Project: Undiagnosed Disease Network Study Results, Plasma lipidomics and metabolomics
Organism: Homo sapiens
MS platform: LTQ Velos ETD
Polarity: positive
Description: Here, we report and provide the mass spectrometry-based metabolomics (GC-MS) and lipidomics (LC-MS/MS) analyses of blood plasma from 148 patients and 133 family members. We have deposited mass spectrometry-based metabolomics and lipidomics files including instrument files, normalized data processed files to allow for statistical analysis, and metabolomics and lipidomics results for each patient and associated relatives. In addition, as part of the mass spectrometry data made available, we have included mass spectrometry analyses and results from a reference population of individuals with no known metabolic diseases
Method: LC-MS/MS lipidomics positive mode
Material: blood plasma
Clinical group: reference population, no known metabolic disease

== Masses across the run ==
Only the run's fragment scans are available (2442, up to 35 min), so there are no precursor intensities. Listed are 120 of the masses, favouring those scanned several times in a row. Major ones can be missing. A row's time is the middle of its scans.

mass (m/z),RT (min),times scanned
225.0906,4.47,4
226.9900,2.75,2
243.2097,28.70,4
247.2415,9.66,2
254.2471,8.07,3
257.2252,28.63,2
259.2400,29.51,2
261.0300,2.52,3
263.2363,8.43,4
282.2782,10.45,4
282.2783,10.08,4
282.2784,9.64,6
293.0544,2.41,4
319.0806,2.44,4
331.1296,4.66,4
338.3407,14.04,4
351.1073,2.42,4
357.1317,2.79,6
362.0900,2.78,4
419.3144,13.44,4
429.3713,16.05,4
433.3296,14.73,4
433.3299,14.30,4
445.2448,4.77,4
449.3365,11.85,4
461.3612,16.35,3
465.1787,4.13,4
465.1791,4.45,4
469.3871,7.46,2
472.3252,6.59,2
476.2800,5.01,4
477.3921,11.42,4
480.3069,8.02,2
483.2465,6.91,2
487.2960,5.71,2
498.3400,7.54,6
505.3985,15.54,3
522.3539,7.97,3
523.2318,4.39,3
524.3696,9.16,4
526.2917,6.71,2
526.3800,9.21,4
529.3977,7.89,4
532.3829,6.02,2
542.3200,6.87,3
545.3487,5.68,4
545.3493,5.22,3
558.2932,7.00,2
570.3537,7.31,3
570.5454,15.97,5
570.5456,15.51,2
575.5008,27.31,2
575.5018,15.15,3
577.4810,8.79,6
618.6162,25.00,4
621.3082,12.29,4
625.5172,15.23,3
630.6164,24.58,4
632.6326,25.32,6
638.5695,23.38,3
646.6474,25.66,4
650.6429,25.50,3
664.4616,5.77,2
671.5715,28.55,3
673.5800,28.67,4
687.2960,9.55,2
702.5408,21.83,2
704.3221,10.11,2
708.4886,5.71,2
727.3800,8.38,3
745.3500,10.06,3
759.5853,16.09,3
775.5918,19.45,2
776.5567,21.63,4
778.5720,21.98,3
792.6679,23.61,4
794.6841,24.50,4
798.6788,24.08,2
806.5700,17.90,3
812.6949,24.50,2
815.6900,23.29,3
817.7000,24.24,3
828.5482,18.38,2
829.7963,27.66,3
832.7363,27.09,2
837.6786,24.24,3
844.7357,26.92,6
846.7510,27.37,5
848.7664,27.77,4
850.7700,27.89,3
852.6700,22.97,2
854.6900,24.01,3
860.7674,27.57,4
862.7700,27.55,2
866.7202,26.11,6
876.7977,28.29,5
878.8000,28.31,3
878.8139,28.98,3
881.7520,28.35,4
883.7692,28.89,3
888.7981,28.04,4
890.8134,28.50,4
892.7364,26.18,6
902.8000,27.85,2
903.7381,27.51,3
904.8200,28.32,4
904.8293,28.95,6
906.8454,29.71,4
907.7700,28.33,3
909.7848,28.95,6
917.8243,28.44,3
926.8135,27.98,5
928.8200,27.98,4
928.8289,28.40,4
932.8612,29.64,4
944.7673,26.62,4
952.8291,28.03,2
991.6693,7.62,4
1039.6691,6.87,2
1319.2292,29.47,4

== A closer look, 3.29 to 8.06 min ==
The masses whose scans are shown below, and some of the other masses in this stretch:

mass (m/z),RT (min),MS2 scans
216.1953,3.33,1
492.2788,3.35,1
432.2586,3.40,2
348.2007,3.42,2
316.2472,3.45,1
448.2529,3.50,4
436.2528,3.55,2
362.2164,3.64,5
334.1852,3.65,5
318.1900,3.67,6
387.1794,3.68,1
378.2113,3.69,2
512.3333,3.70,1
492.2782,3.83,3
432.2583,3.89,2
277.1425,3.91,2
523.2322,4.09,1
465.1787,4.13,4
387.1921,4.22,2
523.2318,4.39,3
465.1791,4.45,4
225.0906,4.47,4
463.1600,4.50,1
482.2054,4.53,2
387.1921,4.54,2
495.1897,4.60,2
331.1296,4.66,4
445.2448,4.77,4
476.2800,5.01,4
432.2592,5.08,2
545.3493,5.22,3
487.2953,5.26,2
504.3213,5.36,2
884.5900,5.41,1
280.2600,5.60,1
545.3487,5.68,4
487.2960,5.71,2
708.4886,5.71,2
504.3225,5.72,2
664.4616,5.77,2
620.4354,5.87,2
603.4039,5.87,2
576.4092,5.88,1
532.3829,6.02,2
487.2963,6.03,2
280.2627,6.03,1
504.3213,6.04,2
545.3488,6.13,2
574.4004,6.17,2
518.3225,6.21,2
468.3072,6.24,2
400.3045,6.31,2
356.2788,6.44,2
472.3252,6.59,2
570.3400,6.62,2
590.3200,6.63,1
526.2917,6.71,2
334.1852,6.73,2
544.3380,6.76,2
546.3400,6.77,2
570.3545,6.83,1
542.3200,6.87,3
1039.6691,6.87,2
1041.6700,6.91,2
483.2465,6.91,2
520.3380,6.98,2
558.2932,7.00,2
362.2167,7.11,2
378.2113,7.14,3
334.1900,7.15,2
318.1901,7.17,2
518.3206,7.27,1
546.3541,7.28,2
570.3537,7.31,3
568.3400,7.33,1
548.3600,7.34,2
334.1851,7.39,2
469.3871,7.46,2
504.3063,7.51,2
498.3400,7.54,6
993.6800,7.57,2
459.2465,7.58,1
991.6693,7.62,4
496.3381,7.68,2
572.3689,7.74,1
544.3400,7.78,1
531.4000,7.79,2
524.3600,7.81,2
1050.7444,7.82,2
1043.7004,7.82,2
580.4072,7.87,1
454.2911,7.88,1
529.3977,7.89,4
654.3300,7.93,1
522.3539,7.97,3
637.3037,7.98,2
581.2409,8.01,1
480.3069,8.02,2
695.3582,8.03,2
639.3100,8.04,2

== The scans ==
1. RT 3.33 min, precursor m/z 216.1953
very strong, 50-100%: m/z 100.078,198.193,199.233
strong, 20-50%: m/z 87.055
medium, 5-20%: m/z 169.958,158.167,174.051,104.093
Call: Composition C12H26NO2+; not identified further. A better scan would help confirm this.

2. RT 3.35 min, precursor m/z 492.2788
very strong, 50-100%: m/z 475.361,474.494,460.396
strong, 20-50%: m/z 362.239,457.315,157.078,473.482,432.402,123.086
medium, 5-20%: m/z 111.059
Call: Composition C23H42NO10+; not identified further. A better scan would help confirm this. Some main peaks are unassigned, so the spectrum may be mixed.

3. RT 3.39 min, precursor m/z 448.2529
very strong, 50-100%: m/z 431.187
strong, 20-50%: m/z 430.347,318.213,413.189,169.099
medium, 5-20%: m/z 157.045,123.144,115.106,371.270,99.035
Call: Tentative composition C21H38NO9+. A better scan would help confirm this. Some main peaks are unassigned, so the spectrum may be mixed.

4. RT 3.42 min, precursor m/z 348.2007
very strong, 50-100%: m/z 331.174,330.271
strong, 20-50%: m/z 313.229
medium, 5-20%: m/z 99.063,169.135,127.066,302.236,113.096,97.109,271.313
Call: Tentative composition C16H30NO7+. A better scan would help confirm this.

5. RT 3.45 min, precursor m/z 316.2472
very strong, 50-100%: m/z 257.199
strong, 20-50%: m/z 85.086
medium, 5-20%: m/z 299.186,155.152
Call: Tentative composition C17H34NO4+. A better scan would help confirm this.

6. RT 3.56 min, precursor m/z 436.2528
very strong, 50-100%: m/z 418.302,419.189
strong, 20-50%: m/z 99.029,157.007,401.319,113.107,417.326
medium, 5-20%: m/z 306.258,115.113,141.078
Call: Tentative composition C20H38NO9+. A better scan would help confirm this.

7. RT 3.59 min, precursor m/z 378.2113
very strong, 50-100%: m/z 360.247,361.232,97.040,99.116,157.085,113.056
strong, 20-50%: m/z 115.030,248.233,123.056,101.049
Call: Low-mass fragments fit 99.116 C7H15+.

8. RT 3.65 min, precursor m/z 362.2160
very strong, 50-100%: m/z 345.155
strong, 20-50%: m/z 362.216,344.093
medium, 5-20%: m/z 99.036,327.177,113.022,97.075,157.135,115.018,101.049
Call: Composition C17H32NO7+; not identified further. A better scan would help confirm this.

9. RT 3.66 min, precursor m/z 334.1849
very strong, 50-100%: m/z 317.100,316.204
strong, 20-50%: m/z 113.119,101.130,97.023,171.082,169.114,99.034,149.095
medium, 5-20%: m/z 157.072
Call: Composition C15H28NO7+; not identified further. A better scan would help confirm this.

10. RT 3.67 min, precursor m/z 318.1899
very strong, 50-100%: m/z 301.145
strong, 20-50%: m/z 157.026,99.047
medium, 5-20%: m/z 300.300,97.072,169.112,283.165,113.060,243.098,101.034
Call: Composition C15H28NO6+; not identified further. A better scan would help confirm this. Some main peaks are unassigned, so the spectrum may be mixed.

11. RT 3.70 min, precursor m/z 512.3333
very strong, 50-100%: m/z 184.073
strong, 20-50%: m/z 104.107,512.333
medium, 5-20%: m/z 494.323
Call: Tentatively the lipid LPC 16:0;O (C24H50NO8P, [M+H]+). (p = 0.99).
Peak formulas, by exact mass:
104.107 = C5H14NO+
184.073 = C5H15NO4P+
494.323 = C24H49NO7P+ loss of H2O
512.333 = precursor

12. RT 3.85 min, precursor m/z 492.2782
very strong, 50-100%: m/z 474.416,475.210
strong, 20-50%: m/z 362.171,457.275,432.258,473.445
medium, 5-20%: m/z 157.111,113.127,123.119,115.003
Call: Composition C23H42NO10+; not identified further. A better scan would help confirm this.

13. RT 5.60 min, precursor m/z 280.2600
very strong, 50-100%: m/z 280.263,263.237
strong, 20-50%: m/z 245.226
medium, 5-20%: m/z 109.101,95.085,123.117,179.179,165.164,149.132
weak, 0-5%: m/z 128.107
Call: Tentative composition C18H34NO+. (p = 0.76).
Peak formulas, by exact mass:
95.085 = C7H11+ loss of C11H23NO
109.101 = C8H13+ loss of C10H21NO
123.117 = C9H15+ loss of C9H19NO
128.107 = C7H14NO+ loss of C11H20
149.132 = C11H17+ loss of C7H17NO
165.164 = C12H21+ loss of C6H13NO
179.179 = C13H23+ loss of C5H11NO
245.226 = C18H29+ loss of H2O + NH3
263.237 = C18H31O+ loss of NH3
280.263 = precursor

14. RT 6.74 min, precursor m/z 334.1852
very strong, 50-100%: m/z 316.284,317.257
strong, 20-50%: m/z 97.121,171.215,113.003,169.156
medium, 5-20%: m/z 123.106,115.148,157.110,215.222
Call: Tentative composition C15H28NO7+. A better scan would help confirm this.

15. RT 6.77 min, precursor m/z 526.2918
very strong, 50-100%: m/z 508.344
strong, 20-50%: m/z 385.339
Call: Tentative composition C30H36N7O2+. A better scan would help confirm this.

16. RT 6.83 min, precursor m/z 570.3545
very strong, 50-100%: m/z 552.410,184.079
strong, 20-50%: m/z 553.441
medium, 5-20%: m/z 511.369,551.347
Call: Tentative composition C30H53NO7P+. A better scan would help confirm this. Some main peaks are unassigned, so the spectrum may be mixed.

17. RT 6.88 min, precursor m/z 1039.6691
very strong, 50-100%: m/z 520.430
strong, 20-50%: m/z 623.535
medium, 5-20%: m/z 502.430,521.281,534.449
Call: Tentative composition C52H101N2O14P2+. A better scan would help confirm this. Some main peaks are unassigned, so the spectrum may be mixed.

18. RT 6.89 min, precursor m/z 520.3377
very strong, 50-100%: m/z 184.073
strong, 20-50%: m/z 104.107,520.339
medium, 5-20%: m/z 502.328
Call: lysophosphatidylcholine; LPC 18:2; C26H50NO7P; [M+H]+. The chain is known only by its carbons and double bonds.
Peak formulas, by exact mass:
104.107 = C5H14NO+
184.073 = C5H15NO4P+
502.328 = C26H49NO6P+ loss of H2O
520.339 = precursor

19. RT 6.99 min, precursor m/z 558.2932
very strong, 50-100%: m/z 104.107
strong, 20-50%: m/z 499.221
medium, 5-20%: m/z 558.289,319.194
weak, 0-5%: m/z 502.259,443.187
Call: Comes out with scan 18, and together they fit one molecule, C26H50NO7P, as [M+H]+ there and [M+K]+ here. Tentatively the lipid LPC 18:2 (C26H50NO7P, [M+K]+). Another ion of the same compound would help confirm this. (p = 0.50).
Peak formulas, by exact mass:
104.107 = C5H14NO+
499.221 = C23H41KO7P+ loss of C3H9N
558.289 = precursor

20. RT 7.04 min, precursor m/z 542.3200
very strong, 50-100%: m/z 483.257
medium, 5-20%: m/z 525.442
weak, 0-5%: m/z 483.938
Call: Composition C26H50NNaO7P+; not identified further. A better scan would help confirm this. Some main peaks are unassigned, so the spectrum may be mixed.

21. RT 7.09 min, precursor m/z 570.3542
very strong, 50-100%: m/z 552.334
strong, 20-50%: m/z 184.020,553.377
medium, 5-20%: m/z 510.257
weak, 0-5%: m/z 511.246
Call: Tentative composition C30H53NO7P+. A better scan would help confirm this. Some main peaks are unassigned, so the spectrum may be mixed.

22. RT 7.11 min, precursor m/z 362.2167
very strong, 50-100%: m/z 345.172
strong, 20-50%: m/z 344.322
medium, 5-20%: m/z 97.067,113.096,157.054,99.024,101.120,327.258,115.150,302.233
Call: Composition C17H32NO7+; not identified further. A better scan would help confirm this.

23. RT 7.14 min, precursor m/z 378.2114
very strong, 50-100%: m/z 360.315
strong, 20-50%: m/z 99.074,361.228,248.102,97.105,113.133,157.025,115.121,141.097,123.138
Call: Tentative composition C17H32NO8+. A better scan would help confirm this.

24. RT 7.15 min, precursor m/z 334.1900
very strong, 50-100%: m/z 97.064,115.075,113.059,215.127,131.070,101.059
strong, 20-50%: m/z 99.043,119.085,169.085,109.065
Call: Low-mass fragments fit 131.070 C6H11O3+, 119.085 C9H11+, 115.075 C6H11O2+, 113.059 C6H9O2+, 109.065 C7H9O+, 101.059 C5H9O2+, 99.043 C5H7O2+, 97.064 C6H9O+.

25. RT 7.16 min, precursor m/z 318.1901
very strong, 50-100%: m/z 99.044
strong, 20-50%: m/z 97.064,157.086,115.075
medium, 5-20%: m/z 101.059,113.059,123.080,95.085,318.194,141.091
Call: Ion C15H28NO6+, likely [M+NH4]+ of C15H24O6; structure open. (p = 0.88).
Peak formulas, by exact mass:
95.085 = C7H11+
97.064 = C6H9O+
99.044 = C5H7O2+
101.059 = C5H9O2+
113.059 = C6H9O2+
115.075 = C6H11O2+
123.080 = C8H11O+ loss of C7H17NO5
141.091 = C8H13O2+ loss of C7H15NO4
157.086 = C8H13O3+ loss of C7H15NO3
Ranked candidates for C15H24O6 [M+NH4]+:
CC=COC1C(C2COC(C)(C)O2)OC2OC(C)(C)OC21 (11%)
none of these (89%)

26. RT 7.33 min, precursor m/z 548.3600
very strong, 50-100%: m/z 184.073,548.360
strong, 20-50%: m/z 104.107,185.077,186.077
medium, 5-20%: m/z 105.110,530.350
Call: Tentatively the lipid LPC 20:3 (C28H52NO7P, [M+H]+). What was isolated is the M+2 isotope of that ion. (p = 0.61)

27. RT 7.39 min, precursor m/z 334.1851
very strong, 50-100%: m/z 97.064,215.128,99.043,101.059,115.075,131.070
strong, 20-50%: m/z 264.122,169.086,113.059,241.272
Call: Composition C15H28NO7+; not identified further. A better scan would help confirm this. (p = 0.95).
Peak formulas, by exact mass:
97.064 = C6H9O+
99.043 = C5H7O2+
101.059 = C5H9O2+
113.059 = C6H9O2+
115.075 = C6H11O2+
131.070 = C6H11O3+
169.086 = C9H13O3+ loss of C6H15NO4
215.128 = C11H19O4+ loss of C4H9NO3
264.122 = C14H18NO4+

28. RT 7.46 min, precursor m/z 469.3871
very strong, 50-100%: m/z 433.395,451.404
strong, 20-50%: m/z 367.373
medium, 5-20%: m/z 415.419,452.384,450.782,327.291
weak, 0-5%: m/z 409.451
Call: Tentative composition C28H53O5+. A better scan would help confirm this. Some main peaks are unassigned, so the spectrum may be mixed.

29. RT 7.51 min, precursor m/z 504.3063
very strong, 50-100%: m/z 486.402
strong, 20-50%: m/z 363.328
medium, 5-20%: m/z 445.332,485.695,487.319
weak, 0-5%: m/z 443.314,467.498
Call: Composition C25H47NO7P+; not identified further. A better scan would help confirm this.

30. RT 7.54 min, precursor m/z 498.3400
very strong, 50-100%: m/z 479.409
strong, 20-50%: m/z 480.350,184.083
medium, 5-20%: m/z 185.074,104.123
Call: Tentative composition C27H48NO7+. A better scan would help confirm this. Some main peaks are unassigned, so the spectrum may be mixed.

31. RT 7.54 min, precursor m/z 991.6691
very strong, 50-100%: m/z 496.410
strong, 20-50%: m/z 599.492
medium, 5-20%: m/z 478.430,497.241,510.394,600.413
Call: Tentative composition C48H101N2O14P2+. (p = 0.68).
Peak formulas, by exact mass:
496.410 = C26H59NO5P+
510.394 = C33H52NO3+
599.492 = C32H73O5P2+
600.413 = C29H64NO7P2+

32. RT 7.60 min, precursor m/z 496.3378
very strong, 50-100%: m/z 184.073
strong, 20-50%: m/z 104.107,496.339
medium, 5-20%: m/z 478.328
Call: Level 3: LPC 16:0 | C24H50NO7P | [M+H]+. The spectrum gives chain length, not branching or attachment site.
Peak formulas, by exact mass:
104.107 = C5H14NO+
184.073 = C5H15NO4P+
478.328 = C24H49NO6P+ loss of H2O
496.339 = precursor

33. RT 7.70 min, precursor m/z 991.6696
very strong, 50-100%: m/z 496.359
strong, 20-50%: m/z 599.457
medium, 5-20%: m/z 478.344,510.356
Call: Comes out with scan 32, and the two masses fit one molecule, C24H50NO7P, as [M+H]+ there and [2M+H]+ here. So this ion is probably C48H101N2O14P2+.
Peak formulas, by exact mass:
510.356 = C32H48NO4+

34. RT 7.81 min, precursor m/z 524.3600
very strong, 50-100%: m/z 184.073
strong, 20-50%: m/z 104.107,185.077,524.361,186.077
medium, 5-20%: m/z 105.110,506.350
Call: Composition C26H53NO7P+; not identified further. What was isolated is the M+2 isotope of that ion. (p = 0.97)

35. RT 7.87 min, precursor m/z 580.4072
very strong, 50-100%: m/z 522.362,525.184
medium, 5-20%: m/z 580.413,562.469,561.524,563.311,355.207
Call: Tentative composition C28H59N3O7P+. A better scan would help confirm this.

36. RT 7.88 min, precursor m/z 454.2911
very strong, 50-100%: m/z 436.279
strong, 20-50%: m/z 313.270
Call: Tentative composition C24H36N7O2+.

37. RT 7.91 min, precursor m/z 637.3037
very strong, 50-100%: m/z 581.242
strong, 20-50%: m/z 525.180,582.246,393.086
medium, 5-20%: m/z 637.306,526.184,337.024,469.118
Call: Tentative composition C33H51O8P2+. (p = 0.58).
Peak formulas, by exact mass:
337.024 = C11H15O8P2+
393.086 = C15H23O8P2+
469.118 = C21H27O8P2+ loss of C12H24
525.180 = C25H35O8P2+ loss of C8H16
581.242 = C29H43O8P2+ loss of C4H8
637.306 = precursor
Ranked candidates for C33H50O8P2 [M+H]+:
CC(C)(C)c1ccc(OP2(=O)OCC3(CO2)COP(=O)(Oc2ccc(C(C)(C)C)cc2C(C)(C)C)OC3)c(C(C)(C)C)c1 (47%)
none of these (53%)

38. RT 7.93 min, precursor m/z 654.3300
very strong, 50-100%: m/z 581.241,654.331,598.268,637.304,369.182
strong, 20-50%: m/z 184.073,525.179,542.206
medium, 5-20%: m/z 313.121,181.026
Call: Tentative composition C33H54NO8P2+. A better scan would help confirm this. (p = 0.79).
Peak formulas, by exact mass:
181.026 = C5H10O5P+
184.073 = C5H15NO4P+
313.121 = C22H17O2+
369.182 = C19H30O5P+
525.179 = C25H35O8P2+ loss of C8H19N
542.206 = C25H38NO8P2+ loss of C8H16
581.241 = C29H43O8P2+ loss of C4H11N
598.268 = C29H46NO8P2+ loss of C4H8
637.304 = C33H51O8P2+ loss of NH3
654.331 = precursor

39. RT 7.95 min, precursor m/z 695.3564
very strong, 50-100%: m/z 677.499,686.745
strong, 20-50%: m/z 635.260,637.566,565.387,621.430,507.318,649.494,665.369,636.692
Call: Tentative composition C35H57N2O8P2+. Another ion of the same compound would help confirm this.

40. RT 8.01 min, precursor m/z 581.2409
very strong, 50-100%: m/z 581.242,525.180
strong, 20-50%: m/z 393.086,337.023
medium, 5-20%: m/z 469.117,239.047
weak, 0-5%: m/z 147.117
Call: Losses from the precursor: C4H8 to 525.180. Low-mass fragments fit 147.117 C11H15+. Formula candidates: C29H43O8P2+ 0.24.

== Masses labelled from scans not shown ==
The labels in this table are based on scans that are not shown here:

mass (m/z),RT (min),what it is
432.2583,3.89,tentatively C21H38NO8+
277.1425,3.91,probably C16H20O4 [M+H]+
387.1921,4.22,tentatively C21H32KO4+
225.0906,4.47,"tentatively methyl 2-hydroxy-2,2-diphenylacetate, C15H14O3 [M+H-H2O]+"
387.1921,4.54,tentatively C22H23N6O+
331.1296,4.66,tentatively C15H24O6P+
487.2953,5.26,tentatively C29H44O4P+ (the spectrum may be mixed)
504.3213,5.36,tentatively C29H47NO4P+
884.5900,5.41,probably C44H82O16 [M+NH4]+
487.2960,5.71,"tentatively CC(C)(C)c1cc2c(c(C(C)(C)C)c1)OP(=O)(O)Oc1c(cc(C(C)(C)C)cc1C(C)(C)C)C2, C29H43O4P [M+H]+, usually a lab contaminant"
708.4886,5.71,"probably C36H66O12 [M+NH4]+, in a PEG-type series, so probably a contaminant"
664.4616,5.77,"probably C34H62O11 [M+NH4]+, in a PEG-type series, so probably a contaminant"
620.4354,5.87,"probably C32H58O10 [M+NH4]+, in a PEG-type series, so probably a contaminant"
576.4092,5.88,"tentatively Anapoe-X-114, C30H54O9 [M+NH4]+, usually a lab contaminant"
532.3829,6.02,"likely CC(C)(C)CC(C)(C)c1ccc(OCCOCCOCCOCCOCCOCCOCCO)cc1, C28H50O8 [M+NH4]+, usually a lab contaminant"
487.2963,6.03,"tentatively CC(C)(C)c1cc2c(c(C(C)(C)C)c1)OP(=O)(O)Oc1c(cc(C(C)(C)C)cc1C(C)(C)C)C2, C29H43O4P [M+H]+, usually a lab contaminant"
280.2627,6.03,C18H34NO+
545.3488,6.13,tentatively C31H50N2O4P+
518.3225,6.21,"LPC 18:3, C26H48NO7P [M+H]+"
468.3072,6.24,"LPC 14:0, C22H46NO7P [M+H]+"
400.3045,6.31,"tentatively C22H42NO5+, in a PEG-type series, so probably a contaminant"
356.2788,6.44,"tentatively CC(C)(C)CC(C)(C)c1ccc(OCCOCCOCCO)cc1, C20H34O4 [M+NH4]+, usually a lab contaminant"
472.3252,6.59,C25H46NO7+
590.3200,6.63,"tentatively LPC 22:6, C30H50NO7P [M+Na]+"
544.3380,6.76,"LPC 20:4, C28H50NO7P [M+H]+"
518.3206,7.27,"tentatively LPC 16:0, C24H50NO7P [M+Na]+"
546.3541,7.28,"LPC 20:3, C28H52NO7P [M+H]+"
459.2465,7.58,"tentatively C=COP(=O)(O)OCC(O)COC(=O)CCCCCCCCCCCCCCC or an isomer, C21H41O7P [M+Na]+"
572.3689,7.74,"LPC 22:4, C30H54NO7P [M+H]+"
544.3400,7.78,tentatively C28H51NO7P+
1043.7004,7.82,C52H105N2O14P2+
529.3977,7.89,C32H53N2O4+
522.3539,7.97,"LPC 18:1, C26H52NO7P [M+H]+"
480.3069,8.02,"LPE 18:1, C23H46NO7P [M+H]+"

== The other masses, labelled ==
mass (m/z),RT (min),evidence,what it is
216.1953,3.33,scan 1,probably C12H26NO2+
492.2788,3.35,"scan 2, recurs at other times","probably C23H42NO10+ (the spectrum may be mixed) (perhaps background, or a peak's tail)"
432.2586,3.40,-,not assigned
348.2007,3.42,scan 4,tentatively C16H30NO7+
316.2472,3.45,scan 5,tentatively C17H34NO4+
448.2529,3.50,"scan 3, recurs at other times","tentatively C21H38NO9+ (the spectrum may be mixed) (perhaps background, or a peak's tail)"
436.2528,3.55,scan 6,tentatively C20H38NO9+
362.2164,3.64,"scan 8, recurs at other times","probably C17H32NO7+ (perhaps background, or a peak's tail)"
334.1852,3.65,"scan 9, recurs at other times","probably C15H28NO7+ (perhaps background, or a peak's tail)"
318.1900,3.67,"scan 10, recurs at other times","probably C15H28NO6+ (the spectrum may be mixed) (perhaps background, or a peak's tail)"
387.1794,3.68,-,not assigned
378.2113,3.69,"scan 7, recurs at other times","not assigned (perhaps background, or a peak's tail)"
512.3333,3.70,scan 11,"tentatively LPC 16:0;O, C24H50NO8P [M+H]+"
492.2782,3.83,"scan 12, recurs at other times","probably C23H42NO10+ (perhaps background, or a peak's tail)"
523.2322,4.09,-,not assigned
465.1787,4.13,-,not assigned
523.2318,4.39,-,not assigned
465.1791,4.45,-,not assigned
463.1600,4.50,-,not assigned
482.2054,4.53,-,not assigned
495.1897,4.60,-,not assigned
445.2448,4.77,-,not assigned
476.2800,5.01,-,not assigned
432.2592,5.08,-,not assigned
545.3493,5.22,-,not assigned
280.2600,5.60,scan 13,tentatively C18H34NO+
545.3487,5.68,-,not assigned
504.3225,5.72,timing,"probably [M+NH4]+ of the molecule that gives 487.2960 (C29H43O4P), usually a lab contaminant"
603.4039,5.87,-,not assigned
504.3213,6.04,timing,"probably [M+NH4]+ of the molecule that gives 487.2963 (C29H43O4P), usually a lab contaminant"
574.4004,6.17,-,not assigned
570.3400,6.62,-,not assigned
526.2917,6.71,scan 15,tentatively C30H36N7O2+
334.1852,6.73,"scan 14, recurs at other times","tentatively C15H28NO7+ (perhaps background, or a peak's tail)"
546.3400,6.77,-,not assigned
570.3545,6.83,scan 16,tentatively C30H53NO7P+ (the spectrum may be mixed)
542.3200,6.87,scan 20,probably C26H50NNaO7P+ (the spectrum may be mixed)
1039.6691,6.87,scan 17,tentatively C52H101N2O14P2+ (the spectrum may be mixed)
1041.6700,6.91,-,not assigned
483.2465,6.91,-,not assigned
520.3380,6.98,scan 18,"LPC 18:2, C26H50NO7P [M+H]+"
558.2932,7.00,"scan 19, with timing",probably [M+K]+ of the molecule that gives 520.3380 (LPC 18:2)
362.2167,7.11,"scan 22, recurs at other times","probably C17H32NO7+ (perhaps background, or a peak's tail)"
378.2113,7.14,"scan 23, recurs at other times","tentatively C17H32NO8+ (perhaps background, or a peak's tail)"
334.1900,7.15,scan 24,not assigned
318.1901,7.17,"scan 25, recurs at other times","probably C15H24O6 [M+NH4]+ (perhaps background, or a peak's tail)"
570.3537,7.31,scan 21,tentatively C30H53NO7P+ (the spectrum may be mixed)
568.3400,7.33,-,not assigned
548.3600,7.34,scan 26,perhaps an isotope peak of C28H53NO7P+
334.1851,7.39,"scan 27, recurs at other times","probably C15H28NO7+ (perhaps background, or a peak's tail)"
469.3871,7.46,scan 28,tentatively C28H53O5+ (the spectrum may be mixed)
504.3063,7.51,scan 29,probably C25H47NO7P+
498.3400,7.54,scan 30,tentatively C27H48NO7+ (the spectrum may be mixed)
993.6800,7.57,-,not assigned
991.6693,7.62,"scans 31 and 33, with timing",probably [2M+H]+ of the molecule that gives 496.3381 (LPC 16:0)
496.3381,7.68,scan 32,"LPC 16:0, C24H50NO7P [M+H]+"
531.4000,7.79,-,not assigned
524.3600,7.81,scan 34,perhaps an isotope peak of C26H53NO7P+
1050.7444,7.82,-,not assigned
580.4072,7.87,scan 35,tentatively C28H59N3O7P+
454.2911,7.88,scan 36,tentatively C24H36N7O2+
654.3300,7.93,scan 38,tentatively C33H54NO8P2+
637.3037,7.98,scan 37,tentatively C33H51O8P2+
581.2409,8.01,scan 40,not assigned
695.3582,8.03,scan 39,tentatively C35H57N2O8P2+
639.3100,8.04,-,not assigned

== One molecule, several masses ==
- At 5.71 min, 2 masses probably come from one molecule, tentatively CC(C)(C)c1cc2c(c(C(C)(C)C)c1)OP(=O)(O)Oc1c(cc(C(C)(C)C)cc1C(C)(C)C)C2 (C29H43O4P), usually a lab contaminant: 487.2960 [M+H]+ and 504.3225 [M+NH4]+.
- At 6.03 min, 2 masses probably come from one molecule, tentatively CC(C)(C)c1cc2c(c(C(C)(C)C)c1)OP(=O)(O)Oc1c(cc(C(C)(C)C)cc1C(C)(C)C)C2 (C29H43O4P), usually a lab contaminant: 487.2963 [M+H]+ and 504.3213 [M+NH4]+.
- At 6.98 min, 2 masses probably come from one molecule, LPC 18:2 (C26H50NO7P): 520.3380 [M+H]+ and 558.2932 [M+K]+.
- At 7.68 min, 2 masses probably come from one molecule, LPC 16:0 (C24H50NO7P): 496.3381 [M+H]+ and 991.6693 [2M+H]+.